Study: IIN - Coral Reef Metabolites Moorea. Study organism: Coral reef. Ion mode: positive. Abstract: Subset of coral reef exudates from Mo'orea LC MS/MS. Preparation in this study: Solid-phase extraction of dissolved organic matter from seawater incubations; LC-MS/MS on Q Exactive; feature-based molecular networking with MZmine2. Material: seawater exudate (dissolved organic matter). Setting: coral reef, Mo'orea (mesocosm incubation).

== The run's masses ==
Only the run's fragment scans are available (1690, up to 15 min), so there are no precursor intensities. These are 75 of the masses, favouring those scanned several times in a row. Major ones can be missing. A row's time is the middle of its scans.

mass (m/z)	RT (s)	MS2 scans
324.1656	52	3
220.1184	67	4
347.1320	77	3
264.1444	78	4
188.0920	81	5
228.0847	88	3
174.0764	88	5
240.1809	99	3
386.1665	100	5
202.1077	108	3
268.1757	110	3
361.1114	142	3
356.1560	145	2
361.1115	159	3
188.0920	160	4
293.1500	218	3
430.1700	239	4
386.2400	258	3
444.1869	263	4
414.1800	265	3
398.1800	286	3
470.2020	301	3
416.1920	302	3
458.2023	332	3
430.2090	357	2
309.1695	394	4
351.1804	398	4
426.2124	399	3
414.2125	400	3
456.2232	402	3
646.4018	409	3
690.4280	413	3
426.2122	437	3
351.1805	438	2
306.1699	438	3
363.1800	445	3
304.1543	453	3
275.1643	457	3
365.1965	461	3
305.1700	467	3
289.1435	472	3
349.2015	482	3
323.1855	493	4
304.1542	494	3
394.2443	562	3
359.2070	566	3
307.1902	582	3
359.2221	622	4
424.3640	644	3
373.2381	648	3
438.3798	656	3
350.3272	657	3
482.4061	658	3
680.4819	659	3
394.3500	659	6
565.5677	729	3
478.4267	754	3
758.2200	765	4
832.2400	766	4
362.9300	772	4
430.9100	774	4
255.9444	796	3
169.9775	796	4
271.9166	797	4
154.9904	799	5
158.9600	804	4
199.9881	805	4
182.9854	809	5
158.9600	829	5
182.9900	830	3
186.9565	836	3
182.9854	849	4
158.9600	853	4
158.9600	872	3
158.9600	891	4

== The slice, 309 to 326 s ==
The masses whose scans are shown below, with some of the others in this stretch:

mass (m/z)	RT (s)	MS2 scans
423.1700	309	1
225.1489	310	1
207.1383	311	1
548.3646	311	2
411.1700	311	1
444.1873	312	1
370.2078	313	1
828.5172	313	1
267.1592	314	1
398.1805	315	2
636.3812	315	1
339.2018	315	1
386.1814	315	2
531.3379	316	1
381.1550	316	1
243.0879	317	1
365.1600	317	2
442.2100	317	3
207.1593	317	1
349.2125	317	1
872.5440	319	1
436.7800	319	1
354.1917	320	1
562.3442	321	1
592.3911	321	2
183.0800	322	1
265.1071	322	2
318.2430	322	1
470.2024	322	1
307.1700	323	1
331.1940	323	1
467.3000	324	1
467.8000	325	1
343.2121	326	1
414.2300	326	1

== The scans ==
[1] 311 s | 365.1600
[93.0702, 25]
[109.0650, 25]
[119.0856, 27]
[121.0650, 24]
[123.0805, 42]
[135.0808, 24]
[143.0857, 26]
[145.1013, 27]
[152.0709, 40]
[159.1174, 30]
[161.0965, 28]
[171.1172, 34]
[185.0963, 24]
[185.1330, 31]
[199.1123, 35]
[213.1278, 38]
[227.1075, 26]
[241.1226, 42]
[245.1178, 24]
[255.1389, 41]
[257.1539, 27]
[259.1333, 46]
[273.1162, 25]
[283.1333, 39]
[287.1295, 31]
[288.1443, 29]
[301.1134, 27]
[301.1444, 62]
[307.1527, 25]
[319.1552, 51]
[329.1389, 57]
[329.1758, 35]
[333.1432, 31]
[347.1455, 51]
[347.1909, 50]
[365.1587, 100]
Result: Likely formula C19H24O7 ([M+H]+, ion C19H25O7+).
Annotated peaks:
  93.0702 C7H9+
  109.0650 C7H9O+
  119.0856 C9H11+
  121.0650 C8H9O+
  123.0805 C8H11O+
  135.0808 C9H11O+
  143.0857 C11H11+
  145.1013 C11H13+
  159.1174 C12H15+
  161.0965 C11H13O+
  171.1172 C13H15+ (C6H10O7 lost)
  185.0963 C13H13O+ (C6H12O6 lost)
  185.1330 C14H17+ (C5H8O7 lost)
  199.1123 C14H15O+ (C5H10O6 lost)
  213.1278 C15H17O+ (C4H8O6 lost)
  227.1075 C15H15O2+ (C4H10O5 lost)
  241.1226 C16H17O2+ (C3H8O5 lost)
  245.1178 C15H17O3+ (C4H8O4 lost)
  255.1389 C17H19O2+ (C2H6O5 lost)
  257.1539 C17H21O2+ (C2H4O5 lost)
  259.1333 C16H19O3+ (C3H6O4 lost)
  283.1333 C18H19O3+
  301.1444 C18H21O4+ (CH2O2 + H2O lost)
  319.1552 C18H23O5+ (CH2O2 lost)
  329.1389 C19H21O5+ (2 H2O lost)
  365.1587 precursor

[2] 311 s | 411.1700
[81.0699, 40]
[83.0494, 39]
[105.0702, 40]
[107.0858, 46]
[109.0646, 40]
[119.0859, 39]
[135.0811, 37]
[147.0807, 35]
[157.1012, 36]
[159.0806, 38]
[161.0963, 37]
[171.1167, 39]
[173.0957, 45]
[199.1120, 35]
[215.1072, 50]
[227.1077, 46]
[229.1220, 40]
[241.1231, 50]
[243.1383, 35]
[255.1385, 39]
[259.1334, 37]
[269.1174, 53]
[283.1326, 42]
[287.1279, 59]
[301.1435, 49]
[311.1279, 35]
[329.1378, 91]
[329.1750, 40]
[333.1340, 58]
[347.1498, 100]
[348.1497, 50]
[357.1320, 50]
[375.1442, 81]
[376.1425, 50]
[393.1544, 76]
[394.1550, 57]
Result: Likely calcium adduct ion: CaC16H34NO6Cl+.

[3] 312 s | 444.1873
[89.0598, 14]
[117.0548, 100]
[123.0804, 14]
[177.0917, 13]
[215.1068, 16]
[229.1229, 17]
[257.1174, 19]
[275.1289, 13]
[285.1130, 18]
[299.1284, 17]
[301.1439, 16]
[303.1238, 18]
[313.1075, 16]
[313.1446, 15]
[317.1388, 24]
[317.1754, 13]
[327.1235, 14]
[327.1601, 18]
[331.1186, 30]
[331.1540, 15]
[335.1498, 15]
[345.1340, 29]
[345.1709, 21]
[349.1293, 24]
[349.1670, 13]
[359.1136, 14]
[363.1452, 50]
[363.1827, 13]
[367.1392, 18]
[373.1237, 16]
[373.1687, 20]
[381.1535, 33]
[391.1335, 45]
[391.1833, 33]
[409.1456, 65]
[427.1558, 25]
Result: Best ion formula, uncertain: C20H30NO10+.
Annotated peaks:
  89.0598 C4H9O2+
  117.0548 C5H9O3+
  123.0804 C8H11O+
  177.0917 C11H13O2+
  215.1068 C14H15O2+
  229.1229 C15H17O2+
  275.1289 C16H19O4+ (C4H11NO6 lost)
  285.1130 C17H17O4+
  299.1284 C18H19O4+
  301.1439 C18H21O4+
  303.1238 C17H19O5+
  313.1075 C18H17O5+
  313.1446 C19H21O4+
  317.1388 C18H21O5+
  317.1754 C19H25O4+ (CH5NO6 lost)
  327.1235 C19H19O5+
  331.1186 C18H19O6+
  331.1540 C19H23O5+
  335.1498 C18H23O6+ (C2H7NO4 lost)
  345.1340 C19H21O6+
  349.1293 C18H21O7+
  359.1136 C19H19O7+
  363.1452 C19H23O7+
  367.1392 C18H23O8+ (C2H7NO2 lost)
  381.1535 C19H25O8+ (CH5NO2 lost)
  391.1833 C17H29NO9+•

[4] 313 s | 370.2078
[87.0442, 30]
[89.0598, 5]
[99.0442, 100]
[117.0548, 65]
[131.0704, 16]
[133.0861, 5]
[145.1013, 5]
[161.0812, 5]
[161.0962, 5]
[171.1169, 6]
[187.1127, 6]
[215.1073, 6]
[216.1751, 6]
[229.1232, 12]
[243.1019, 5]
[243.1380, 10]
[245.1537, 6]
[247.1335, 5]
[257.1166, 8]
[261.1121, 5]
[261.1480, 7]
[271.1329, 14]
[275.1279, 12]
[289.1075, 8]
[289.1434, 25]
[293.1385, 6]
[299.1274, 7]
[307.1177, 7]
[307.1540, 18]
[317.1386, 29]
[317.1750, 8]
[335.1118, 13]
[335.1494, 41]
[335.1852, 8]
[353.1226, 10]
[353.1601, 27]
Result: Likely formula C15H28O9 ([M+NH4]+, ion C15H32NO9+).

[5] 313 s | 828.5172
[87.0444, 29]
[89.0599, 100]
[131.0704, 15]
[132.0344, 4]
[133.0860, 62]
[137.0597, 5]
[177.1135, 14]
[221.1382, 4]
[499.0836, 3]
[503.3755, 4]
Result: Tentatively OCCOCCOCCOCCOCCOCCOCCOCCOCCOCCOCCOCCOCCOCCOCCOCCOCCOCCO (C36H74O19, [M+NH4]+). Class: Organooxygen compounds.
Chance of each structure for C36H74O19 [M+NH4]+:
  70% OCCOCCOCCOCCOCCOCCOCCOCCOCCOCCOCCOCCOCCOCCOCCOCCOCCOCCO
  30% other
Annotated peaks:
  87.0444 C4H7O2+
  89.0599 C4H9O2+
  131.0704 C6H11O3+
  133.0860 C6H13O3+
  137.0597 C8H9O2+
  221.1382 C10H21O5+

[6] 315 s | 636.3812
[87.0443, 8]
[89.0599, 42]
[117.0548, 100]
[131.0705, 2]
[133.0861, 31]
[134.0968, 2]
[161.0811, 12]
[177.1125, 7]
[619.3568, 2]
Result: [M+NH4]+ of C27H54O15, probably COC(=O)COCCOCCOCCOCCOCCOCCOCCOCCOCCOCCOCCOCCO. Class: Carboxylic acids and derivatives.
Chance of each structure for C27H54O15 [M+NH4]+:
  74% COC(=O)COCCOCCOCCOCCOCCOCCOCCOCCOCCOCCOCCOCCO
  6% O=C(O)CCOCCOCCOCCOCCOCCOCCOCCOCCOCCOCCOCCOCCO
  20% other
Annotated peaks:
  87.0443 C4H7O2+
  89.0599 C4H9O2+
  117.0548 C5H9O3+
  133.0861 C6H13O3+
  161.0811 C7H13O4+
  177.1125 C8H17O4+

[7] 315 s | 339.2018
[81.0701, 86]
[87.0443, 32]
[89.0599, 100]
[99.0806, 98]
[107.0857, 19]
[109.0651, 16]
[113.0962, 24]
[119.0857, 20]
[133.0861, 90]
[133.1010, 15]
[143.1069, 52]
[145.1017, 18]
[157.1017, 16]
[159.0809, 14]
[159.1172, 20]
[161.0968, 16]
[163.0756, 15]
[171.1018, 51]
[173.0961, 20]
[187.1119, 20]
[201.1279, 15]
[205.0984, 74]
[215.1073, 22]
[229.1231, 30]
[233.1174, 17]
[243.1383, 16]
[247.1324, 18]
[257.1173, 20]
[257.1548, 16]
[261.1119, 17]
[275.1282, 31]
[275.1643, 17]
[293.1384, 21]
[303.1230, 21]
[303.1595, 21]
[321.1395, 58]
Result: Likely formula C15H30O8 ([M+H]+, ion C15H31O8+).
Annotated peaks:
  81.0701 C6H9+
  87.0443 C4H7O2+
  89.0599 C4H9O2+
  99.0806 C6H11O+
  107.0857 C8H11+
  109.0651 C7H9O+
  113.0962 C7H13O+
  119.0857 C9H11+
  133.0861 C6H13O3+
  133.1010 C10H13+
  143.1069 C8H15O2+ (C7H16O6 lost)
  145.1017 C11H13+
  157.1017 C12H13+
  159.0809 C11H11O+
  159.1172 C12H15+
  161.0968 C11H13O+
  163.0756 C10H11O2+
  171.1018 C9H15O3+
  173.0961 C12H13O+

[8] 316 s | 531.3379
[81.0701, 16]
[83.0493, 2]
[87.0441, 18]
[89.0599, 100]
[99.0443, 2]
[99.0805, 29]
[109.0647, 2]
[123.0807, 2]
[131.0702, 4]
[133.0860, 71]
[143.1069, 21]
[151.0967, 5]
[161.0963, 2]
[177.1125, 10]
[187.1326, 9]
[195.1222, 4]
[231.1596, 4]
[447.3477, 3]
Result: Likely formula C24H50O12 ([M+H]+, ion C24H51O12+). Class: Organooxygen compounds.
Chance of each structure for C24H50O12 [M+H]+:
  12% CCC(COCCOCCOCCO)(COCCOCCOCCO)COCCOCCOCCO
  5% OCCOCCOCCOCCOCCOCCCCC(O)COCCOCCOCCOCCO (in silico)
  83% other
Annotated peaks:
  81.0701 C6H9+
  87.0441 C4H7O2+
  89.0599 C4H9O2+
  99.0805 C6H11O+
  133.0860 C6H13O3+
  143.1069 C8H15O2+
  151.0967 C6H15O4+
  177.1125 C8H17O4+
  187.1326 C10H19O3+

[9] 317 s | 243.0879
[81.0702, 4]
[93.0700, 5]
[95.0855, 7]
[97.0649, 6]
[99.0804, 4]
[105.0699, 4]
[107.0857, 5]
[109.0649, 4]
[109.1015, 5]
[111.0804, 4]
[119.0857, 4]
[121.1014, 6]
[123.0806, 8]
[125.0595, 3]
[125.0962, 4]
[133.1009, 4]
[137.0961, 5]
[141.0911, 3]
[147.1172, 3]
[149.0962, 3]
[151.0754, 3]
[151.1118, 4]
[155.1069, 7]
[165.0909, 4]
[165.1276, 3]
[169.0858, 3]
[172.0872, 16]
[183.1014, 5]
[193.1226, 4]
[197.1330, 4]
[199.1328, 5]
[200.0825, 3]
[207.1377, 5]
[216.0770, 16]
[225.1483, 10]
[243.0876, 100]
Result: Tentatively lumichrome, Cc1cc2nc3[nH]c(=O)[nH]c(=O)c3nc2cc1C (C12H10N4O2, [M+H]+).

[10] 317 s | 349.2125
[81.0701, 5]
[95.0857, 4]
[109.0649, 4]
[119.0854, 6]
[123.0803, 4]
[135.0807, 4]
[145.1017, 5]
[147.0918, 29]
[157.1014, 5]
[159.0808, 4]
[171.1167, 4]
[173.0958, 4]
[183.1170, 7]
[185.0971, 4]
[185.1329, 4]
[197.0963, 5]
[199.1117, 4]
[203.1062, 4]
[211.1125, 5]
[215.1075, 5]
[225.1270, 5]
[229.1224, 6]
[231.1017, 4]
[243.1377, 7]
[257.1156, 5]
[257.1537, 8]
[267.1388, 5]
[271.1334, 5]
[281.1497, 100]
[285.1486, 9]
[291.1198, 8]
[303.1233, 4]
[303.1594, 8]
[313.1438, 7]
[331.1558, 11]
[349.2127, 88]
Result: Best ion formula, uncertain: C19H29N2O4+.
Annotated peaks:
  81.0701 C6H9+
  109.0649 C7H9O+
  119.0854 C9H11+
  123.0803 C8H11O+
  135.0807 C9H11O+
  145.1017 C11H13+
  147.0918 C9H11N2+
  157.1014 C12H13+ (C7H16N2O4 lost)
  159.0808 C11H11O+ (C8H18N2O3 lost)
  171.1167 C13H15+ (C6H14N2O4 lost)
  173.0958 C12H13O+ (C7H16N2O3 lost)
  183.1170 C14H15+ (C5H14N2O4 lost)
  185.0971 C13H13O+ (C6H16N2O3 lost)
  185.1329 C14H17+ (C5H12N2O4 lost)
  199.1117 C14H15O+ (C5H14N2O3 lost)
  203.1062 C13H15O2+ (C6H14N2O2 lost)
  215.1075 C14H15O2+ (C5H14N2O2 lost)
  225.1270 C16H17O+
  229.1224 C15H17O2+ (C4H12N2O2 lost)
  231.1017 C14H15O3+ (C5H14N2O lost)
  243.1377 C16H19O2+ (C3H10N2O2 lost)
  257.1537 C17H21O2+ (C2H8N2O2 lost)
  267.1388 C18H19O2+
  271.1334 C17H19O3+
  281.1497 C14H21N2O4+ (C5H8 lost)
  285.1486 C18H21O3+
  303.1594 C18H23O4+ (CH6N2 lost)
  349.2127 precursor

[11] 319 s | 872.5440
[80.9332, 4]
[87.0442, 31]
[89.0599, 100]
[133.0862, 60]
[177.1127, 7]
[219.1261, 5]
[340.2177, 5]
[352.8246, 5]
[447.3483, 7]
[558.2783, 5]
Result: [M+NH4]+ of C38H78O20, probably OCCOCCOCCOCCOCCOCCOCCOCCOCCOCCOCCOCCOCCOCCOCCOCCOCCOCCOCCO. Class: Organooxygen compounds.
Chance of each structure for C38H78O20 [M+NH4]+:
  72% OCCOCCOCCOCCOCCOCCOCCOCCOCCOCCOCCOCCOCCOCCOCCOCCOCCOCCOCCO
  28% other
Annotated peaks:
  87.0442 C4H7O2+
  89.0599 C4H9O2+
  133.0862 C6H13O3+
  177.1127 C8H17O4+
  447.3483 C28H47O4+

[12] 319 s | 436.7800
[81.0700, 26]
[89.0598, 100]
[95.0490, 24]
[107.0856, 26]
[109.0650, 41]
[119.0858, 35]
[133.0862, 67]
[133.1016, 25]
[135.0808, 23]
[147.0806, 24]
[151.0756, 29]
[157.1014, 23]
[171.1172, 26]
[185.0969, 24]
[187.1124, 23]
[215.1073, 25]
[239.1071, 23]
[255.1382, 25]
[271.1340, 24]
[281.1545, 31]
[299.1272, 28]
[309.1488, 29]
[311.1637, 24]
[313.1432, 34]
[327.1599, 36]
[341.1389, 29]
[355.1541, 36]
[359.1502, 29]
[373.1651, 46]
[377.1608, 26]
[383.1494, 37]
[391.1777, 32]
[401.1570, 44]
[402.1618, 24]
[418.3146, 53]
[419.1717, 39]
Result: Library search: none. No formula scored well. By mass alone: 171.1172 C13H15+, 157.1014 C12H13+, 135.0808 C9H11O+, 133.1016 C10H13+, 133.0862 C6H13O3+, 119.0858 C9H11+, 109.0650 C7H9O+, 107.0856 C8H11+, 95.0490 C6H7O+, 89.0598 C4H9O2+, 81.0700 C6H9+.

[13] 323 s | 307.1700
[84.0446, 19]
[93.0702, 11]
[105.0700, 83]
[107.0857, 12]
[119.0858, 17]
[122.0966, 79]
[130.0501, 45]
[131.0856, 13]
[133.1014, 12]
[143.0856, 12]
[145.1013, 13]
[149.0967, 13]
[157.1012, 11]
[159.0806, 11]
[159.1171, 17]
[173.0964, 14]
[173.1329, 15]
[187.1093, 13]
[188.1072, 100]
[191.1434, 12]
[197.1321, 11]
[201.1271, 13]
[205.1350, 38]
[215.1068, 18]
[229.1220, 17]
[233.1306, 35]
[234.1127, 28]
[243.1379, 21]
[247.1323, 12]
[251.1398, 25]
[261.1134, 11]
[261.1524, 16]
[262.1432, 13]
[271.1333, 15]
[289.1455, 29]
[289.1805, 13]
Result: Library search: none. No formula scored well. Mass differences fit C6H6 to 229.1220. By mass alone: 173.1329 C13H17+, 159.1171 C12H15+, 157.1012 C12H13+, 149.0967 C10H13O+, 145.1013 C11H13+, 143.0856 C11H11+, 133.1014 C10H13+, 131.0856 C10H11+, 130.0501 C5H8NO3+, 122.0966 C8H12N+, 119.0858 C9H11+, 107.0857 C8H11+, 105.0700 C8H9+, 93.0702 C7H9+, 84.0446 C4H6NO+.

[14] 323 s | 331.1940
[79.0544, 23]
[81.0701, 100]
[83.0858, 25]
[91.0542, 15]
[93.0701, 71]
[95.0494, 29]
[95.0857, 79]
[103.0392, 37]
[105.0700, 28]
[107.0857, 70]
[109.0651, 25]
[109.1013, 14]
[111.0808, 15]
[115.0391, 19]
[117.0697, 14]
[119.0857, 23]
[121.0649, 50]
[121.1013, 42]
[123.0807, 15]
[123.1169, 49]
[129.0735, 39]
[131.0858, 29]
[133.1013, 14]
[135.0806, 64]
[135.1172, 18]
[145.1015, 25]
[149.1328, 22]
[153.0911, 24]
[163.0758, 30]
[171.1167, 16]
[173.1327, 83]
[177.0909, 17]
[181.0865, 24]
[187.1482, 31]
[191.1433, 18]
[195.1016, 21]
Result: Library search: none. Ranked ion formulas (unconfirmed): C17H31O4S+, score 0.64. Top candidate: [M+H]+ of C17H30O4S. If C17H31O4S+: peaks explained: 195.1016 C11H15O3+, 191.1433 C13H19O+, 187.1482 C14H19+, 181.0865 C10H13O3+, 177.0909 C11H13O2+, 173.1327 C13H17+, 171.1167 C13H15+, 163.0758 C10H11O2+, 153.0911 C9H13O2+, 149.1328 C11H17+, 145.1015 C11H13+, 135.1172 C10H15+, 135.0806 C9H11O+, 133.1013 C10H13+, 131.0858 C10H11+, 129.0735 C7H13S+, 123.1169 C9H15+, 123.0807 C8H11O+, 121.1013 C9H13+, 121.0649 C8H9O+, 119.0857 C9H11+, 117.0697 C9H9+, 115.0391 C5H7O3+, 111.0808 C7H11O+, 109.1013 C8H13+, 109.0651 C7H9O+, 107.0857 C8H11+, 105.0700 C8H9+, 103.0392 C4H7O3+, 95.0857 C7H11+, 95.0494 C6H7O+, 93.0701 C7H9+, 91.0542 C7H7+, 83.0858 C6H11+, 81.0701 C6H9+, 79.0544 C6H7+.

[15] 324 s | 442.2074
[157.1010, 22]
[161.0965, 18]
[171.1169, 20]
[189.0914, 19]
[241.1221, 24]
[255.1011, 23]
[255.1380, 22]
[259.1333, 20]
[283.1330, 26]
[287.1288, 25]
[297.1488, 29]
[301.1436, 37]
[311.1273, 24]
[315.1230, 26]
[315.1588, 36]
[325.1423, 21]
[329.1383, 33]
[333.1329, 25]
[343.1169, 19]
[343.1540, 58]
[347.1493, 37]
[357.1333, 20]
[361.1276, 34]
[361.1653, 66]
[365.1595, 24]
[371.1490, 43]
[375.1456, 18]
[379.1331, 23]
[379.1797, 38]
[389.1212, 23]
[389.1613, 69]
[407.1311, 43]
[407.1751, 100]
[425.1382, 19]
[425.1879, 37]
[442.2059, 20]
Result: Likely formula C21H28O9 ([M+NH4]+, ion C21H32NO9+).
Annotated peaks:
  157.1010 C12H13+
  161.0965 C11H13O+
  171.1169 C13H15+
  189.0914 C12H13O2+
  241.1221 C16H17O2+
  259.1333 C16H19O3+ (C5H13NO6 lost)
  283.1330 C18H19O3+
  297.1488 C19H21O3+
  301.1436 C18H21O4+
  311.1273 C19H19O4+
  315.1230 C18H19O5+
  315.1588 C19H23O4+
  329.1383 C19H21O5+
  333.1329 C18H21O6+
  343.1169 C19H19O6+
  343.1540 C20H23O5+
  347.1493 C19H23O6+
  357.1333 C20H21O6+
  361.1276 C19H21O7+
  361.1653 C20H25O6+
  365.1595 C19H25O7+ (C2H7NO2 lost)
  371.1490 C21H23O6+
  375.1456 C20H23O7+
  389.1613 C21H25O7+ (2 H2O + NH3 lost)
  442.2059 precursor

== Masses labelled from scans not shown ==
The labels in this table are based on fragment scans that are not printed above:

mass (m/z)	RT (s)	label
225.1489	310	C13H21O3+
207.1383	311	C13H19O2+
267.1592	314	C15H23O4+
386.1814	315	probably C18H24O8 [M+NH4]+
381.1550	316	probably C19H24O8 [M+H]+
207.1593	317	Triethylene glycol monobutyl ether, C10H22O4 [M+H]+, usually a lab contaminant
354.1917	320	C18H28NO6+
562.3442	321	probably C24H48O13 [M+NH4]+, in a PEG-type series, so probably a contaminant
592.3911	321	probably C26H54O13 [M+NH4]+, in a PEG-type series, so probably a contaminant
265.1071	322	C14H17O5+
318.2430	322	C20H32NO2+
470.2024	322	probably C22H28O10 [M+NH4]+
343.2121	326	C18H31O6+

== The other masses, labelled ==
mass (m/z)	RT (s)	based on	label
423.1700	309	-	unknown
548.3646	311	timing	probably [M+NH4]+ of the molecule that gives 531.3379 (C24H50O12), in a PEG-type series, so probably a contaminant
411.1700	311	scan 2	probably a calcium adduct ion
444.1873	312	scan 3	tentatively C20H30NO10+
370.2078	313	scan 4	probably C15H28O9 [M+NH4]+
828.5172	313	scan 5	tentatively OCCOCCOCCOCCOCCOCCOCCOCCOCCOCCOCCOCCOCCOCCOCCOCCOCCOCCO, C36H74O19 [M+NH4]+, usually a lab contaminant
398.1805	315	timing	probably [M+NH4]+ of the molecule that gives 381.1550 (C19H24O8)
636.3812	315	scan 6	likely COC(=O)COCCOCCOCCOCCOCCOCCOCCOCCOCCOCCOCCOCCO, C27H54O15 [M+NH4]+, usually a lab contaminant
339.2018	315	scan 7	probably C15H30O8 [M+H]+
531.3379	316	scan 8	probably C24H50O12 [M+H]+, in a PEG-type series, so probably a contaminant
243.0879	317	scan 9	tentatively lumichrome, C12H10N4O2 [M+H]+
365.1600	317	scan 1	probably C19H24O7 [M+H]+
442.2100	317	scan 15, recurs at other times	probably C21H28O9 [M+NH4]+ (perhaps background, or a peak's tail)
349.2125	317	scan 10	tentatively C19H29N2O4+
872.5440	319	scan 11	likely OCCOCCOCCOCCOCCOCCOCCOCCOCCOCCOCCOCCOCCOCCOCCOCCOCCOCCOCCO, C38H78O20 [M+NH4]+, usually a lab contaminant
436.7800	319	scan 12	unknown
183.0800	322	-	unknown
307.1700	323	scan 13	unknown
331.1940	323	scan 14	unknown
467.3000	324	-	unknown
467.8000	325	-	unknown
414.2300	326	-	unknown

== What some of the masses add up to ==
- At 316 s, 2 masses probably come from one molecule, C24H50O12, in a PEG-type series, so probably a contaminant: 531.3379 [M+H]+ and 548.3646 [M+NH4]+.
- At 316 s, 2 masses probably come from one molecule, C19H24O8: 381.1550 [M+H]+ and 398.1805 [M+NH4]+.